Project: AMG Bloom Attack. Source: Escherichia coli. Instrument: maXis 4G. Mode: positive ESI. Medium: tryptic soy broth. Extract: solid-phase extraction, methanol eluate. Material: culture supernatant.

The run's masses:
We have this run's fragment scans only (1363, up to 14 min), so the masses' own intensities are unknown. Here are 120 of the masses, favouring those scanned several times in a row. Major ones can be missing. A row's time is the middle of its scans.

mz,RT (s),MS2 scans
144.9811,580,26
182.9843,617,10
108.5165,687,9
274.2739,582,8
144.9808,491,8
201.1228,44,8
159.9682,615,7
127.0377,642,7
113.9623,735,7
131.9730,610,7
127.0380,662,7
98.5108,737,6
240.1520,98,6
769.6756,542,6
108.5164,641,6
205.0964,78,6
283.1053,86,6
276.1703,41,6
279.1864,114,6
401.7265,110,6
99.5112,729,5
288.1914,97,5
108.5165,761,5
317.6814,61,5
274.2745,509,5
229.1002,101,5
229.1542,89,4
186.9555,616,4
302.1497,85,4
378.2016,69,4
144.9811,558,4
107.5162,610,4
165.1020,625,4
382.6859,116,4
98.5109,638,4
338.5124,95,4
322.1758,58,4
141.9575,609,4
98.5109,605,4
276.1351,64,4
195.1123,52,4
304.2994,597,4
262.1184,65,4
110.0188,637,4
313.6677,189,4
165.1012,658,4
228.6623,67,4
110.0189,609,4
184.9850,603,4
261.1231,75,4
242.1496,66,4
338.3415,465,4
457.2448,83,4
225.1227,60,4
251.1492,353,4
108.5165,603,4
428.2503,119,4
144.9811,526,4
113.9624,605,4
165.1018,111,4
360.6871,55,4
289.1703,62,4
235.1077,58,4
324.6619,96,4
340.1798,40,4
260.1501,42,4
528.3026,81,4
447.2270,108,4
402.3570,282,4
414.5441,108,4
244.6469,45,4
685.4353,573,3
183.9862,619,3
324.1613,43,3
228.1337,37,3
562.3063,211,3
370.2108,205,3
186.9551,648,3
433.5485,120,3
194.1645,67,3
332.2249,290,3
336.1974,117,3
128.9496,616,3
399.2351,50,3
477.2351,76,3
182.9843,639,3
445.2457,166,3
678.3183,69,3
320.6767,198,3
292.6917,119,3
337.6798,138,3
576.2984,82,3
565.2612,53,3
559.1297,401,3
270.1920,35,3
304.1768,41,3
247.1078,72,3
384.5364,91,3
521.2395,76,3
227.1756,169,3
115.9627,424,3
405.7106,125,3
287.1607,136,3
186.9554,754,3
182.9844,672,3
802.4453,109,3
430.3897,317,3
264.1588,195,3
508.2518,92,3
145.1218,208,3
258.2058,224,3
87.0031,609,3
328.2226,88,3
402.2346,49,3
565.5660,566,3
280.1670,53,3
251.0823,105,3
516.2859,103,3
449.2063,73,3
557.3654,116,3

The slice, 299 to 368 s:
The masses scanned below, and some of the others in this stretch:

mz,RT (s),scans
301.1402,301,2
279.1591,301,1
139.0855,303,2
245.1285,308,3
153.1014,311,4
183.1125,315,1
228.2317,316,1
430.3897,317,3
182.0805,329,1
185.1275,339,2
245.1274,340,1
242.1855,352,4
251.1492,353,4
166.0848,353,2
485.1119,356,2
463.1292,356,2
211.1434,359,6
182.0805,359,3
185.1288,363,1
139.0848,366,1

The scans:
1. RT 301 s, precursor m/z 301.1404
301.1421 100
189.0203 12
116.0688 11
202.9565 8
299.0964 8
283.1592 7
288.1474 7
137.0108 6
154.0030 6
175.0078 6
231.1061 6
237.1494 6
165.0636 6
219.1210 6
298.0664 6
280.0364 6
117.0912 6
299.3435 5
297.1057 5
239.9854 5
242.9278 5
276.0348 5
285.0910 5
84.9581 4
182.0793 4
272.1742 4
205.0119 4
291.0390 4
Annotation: Best ion formula, uncertain: C16H22NaO4+. This scan alone may not settle the call.

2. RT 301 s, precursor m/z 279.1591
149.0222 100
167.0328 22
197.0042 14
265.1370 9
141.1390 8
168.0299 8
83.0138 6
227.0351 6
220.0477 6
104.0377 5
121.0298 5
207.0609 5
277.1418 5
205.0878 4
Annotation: Ion C16H23O4+, likely [M+H]+ of C16H22O4; structure open. (p = 0.90). Likely class: Benzene and substituted derivatives.
Possible structures for C16H22O4 [M+H]+ (probability):
  Diisobutyl phthalate, CC(C)COC(=O)c1ccccc1C(=O)OCC(C)C, p=0.15
  MEHP, CCCCC(CC)COC(=O)c1ccccc1C(=O)O, p=0.04
  Dibutyl phthalate, CCCCOC(=O)c1ccccc1C(=O)OCCCC, p=0.03
  something else, p=0.78

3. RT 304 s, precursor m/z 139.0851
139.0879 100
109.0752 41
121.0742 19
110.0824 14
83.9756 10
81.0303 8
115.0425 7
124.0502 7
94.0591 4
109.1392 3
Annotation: Mass differences fit H2O to 121.0742, CH2O to 109.0752.

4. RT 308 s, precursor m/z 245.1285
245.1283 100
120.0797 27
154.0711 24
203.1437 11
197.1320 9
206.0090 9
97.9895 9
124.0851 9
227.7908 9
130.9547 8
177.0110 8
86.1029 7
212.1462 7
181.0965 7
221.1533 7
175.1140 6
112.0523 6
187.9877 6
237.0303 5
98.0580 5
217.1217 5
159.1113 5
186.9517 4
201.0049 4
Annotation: Fragment formulas: 181.0965 C9H13N2O2+, 120.0797 C8H10N+. [M+H]+ of C14H16N2O2; a weak lead is cyclo(L-Phe-D-Pro), O=C1NC(Cc2ccccc2)C(=O)N2CCCC12 or something close to it.

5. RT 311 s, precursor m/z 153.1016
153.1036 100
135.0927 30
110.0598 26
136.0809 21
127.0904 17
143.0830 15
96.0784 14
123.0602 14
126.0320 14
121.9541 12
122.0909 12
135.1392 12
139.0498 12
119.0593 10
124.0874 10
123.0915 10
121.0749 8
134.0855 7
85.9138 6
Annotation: Mass differences fit CH2O to 123.0915, CH4O to 121.0749. The ion is C8H13N2O+. This scan alone may not settle the call.

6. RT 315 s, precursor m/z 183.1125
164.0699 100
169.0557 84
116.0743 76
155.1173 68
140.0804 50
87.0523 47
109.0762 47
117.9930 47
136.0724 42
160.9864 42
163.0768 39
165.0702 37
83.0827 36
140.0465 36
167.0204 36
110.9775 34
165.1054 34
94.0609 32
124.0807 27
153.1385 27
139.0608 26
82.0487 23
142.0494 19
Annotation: Mass differences fit CO to 155.1173. Best ion formula, uncertain: C9H15N2O2+. This scan alone may not settle the call.

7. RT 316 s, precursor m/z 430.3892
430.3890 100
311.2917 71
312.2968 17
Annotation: Best ion formula, uncertain: C25H52NO4+. This scan alone may not settle the call. (p = 0.81)

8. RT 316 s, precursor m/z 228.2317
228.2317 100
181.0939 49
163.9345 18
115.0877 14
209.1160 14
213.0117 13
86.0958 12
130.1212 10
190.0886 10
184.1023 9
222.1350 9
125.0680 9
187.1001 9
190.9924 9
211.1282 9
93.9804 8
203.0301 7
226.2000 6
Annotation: Small ions: 86.0958 C5H12N+. Commonly read as 86.0958 (leucine or isoleucine immonium), though other structures fit.

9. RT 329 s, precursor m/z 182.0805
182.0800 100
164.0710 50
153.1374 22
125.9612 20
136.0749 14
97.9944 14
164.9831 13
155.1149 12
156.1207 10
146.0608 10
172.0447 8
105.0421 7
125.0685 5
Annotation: Mass differences fit CH2O2 to 136.0749. Ion C9H12NO3+, likely [M+H]+ of C9H11NO3; structure open.

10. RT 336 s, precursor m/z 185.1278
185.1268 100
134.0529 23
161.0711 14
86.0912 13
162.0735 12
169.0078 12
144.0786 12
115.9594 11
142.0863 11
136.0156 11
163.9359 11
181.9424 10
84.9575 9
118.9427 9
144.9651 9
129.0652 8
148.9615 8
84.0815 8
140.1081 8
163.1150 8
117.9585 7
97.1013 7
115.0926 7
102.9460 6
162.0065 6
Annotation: Mass differences fit C4H8 to 129.0652. Best ion formula, uncertain: C9H17N2O2+. This scan alone may not settle the call. Much of the strong signal is not assigned to this ion.

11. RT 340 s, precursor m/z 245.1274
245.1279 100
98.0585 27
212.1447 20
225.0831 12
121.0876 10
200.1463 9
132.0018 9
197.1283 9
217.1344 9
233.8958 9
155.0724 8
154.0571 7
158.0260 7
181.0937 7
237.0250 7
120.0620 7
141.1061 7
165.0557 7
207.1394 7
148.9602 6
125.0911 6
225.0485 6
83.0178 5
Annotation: The ion is C14H17N2O2+. This scan alone may not settle the call.

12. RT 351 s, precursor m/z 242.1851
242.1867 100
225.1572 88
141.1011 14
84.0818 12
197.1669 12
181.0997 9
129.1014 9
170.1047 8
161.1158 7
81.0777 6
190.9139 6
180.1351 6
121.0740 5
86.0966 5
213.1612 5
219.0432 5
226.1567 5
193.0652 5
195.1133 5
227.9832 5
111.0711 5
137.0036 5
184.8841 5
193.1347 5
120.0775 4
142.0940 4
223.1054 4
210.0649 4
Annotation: Mass differences fit NH3 to 225.1572. Best ion formula, uncertain: C12H24N3O2+. This scan alone may not settle the call. (p = 0.78)

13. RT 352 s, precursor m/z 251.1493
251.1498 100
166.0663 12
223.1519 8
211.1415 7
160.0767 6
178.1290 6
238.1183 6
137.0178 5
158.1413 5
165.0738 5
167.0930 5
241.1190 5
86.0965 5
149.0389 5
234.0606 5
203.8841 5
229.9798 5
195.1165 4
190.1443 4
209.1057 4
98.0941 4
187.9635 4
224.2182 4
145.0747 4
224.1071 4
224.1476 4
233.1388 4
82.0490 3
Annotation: Mass differences fit H2O to 233.1388, CO to 223.1519. Best ion formula, uncertain: C12H19N4O2+. This scan alone may not settle the call.

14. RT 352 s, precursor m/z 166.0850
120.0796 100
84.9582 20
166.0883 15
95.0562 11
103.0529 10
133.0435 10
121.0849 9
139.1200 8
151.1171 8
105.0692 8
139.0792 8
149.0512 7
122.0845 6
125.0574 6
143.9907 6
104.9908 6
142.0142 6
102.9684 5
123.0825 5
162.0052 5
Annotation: Mass differences fit CH2O2 to 120.0796. Best ion formula, uncertain: C9H12NO2+. (p = 0.79).
Possible structures for C9H11NO2 [M+H]+ (probability):
  Phenylalanine, NC(Cc1ccccc1)C(=O)O, p=0.30
  something else, p=0.70

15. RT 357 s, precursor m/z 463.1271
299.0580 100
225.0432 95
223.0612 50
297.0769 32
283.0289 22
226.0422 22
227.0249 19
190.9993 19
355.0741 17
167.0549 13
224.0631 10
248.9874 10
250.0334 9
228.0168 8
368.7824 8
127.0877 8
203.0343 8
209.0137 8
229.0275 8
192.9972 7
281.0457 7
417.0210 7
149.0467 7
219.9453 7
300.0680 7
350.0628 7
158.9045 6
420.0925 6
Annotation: Likely siloxane background ion. (p = 0.97)

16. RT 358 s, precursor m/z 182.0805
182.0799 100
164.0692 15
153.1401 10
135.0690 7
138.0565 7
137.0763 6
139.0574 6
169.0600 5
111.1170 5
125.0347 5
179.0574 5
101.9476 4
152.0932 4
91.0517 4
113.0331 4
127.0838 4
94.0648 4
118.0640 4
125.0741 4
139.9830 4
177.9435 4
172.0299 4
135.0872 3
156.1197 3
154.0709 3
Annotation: Mass differences fit H2O to 164.0692, CH2O2 + H2O to 118.0640. The ion is C9H12NO3+. This scan alone may not settle the call.

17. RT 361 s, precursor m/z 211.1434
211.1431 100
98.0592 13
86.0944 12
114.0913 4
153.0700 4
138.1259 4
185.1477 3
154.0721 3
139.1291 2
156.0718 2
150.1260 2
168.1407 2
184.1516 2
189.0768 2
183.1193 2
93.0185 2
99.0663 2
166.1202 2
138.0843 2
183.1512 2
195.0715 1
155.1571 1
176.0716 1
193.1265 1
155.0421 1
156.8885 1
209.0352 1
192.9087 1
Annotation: Mass differences fit CH3NO to 166.1202. [M+H]+ of C11H18N2O2; a weak lead is Cyclo(proline-leucine), CC(C)CC1NC(=O)C2CCCN2C1=O or something close to it.

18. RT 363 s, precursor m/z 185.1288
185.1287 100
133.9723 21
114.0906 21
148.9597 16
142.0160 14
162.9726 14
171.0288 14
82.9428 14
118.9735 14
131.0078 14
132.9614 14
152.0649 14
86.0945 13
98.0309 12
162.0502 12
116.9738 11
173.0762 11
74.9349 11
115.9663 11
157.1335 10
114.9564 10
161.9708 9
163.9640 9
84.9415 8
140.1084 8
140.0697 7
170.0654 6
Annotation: Mass differences fit CO to 157.1335, C2H7N to 140.0697. Best ion formula, uncertain: C9H17N2O2+. This scan alone may not settle the call. Much of the strong signal is not assigned to this ion.

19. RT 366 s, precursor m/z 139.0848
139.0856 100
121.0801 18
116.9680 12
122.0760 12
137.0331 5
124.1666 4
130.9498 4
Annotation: Best ion formula, uncertain: C7H11N2O+.

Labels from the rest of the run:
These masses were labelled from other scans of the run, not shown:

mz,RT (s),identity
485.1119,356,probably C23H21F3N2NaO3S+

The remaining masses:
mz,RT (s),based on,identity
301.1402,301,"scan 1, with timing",probably [M+Na]+ of the molecule that gives 279.1591 (C16H22O4)
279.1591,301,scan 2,probably C16H22O4 [M+H]+
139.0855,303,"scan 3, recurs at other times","unknown (perhaps background, or a peak's tail)"
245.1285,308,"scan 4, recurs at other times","tentatively cyclo(L-Phe-D-Pro) or an isomer, C14H16N2O2 [M+H]+ (perhaps background, or a peak's tail)"
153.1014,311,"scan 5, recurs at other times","probably C8H13N2O+ (perhaps background, or a peak's tail)"
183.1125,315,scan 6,tentatively C9H15N2O2+
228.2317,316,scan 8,unknown
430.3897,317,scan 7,tentatively C25H52NO4+
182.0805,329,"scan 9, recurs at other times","probably C9H11NO3 [M+H]+ (perhaps background, or a peak's tail)"
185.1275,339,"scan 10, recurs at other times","tentatively C9H17N2O2+ (the spectrum may be mixed) (perhaps background, or a peak's tail)"
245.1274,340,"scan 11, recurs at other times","probably C14H17N2O2+ (perhaps background, or a peak's tail)"
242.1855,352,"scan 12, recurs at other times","tentatively C12H24N3O2+ (perhaps background, or a peak's tail)"
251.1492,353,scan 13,tentatively C12H19N4O2+
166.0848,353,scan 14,tentatively C9H12NO2+
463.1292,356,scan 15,probably a siloxane background ion
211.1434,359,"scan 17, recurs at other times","tentatively Cyclo(proline-leucine) or an isomer, C11H18N2O2 [M+H]+ (perhaps background, or a peak's tail)"
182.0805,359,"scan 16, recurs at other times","probably C9H12NO3+ (perhaps background, or a peak's tail)"
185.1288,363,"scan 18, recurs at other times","tentatively C9H17N2O2+ (the spectrum may be mixed) (perhaps background, or a peak's tail)"
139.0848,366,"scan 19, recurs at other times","tentatively C7H11N2O+ (perhaps background, or a peak's tail)"

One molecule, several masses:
- At 301 s, 2 masses probably come from one molecule, C16H22O4: 279.1591 [M+H]+ and 301.1402 [M+Na]+.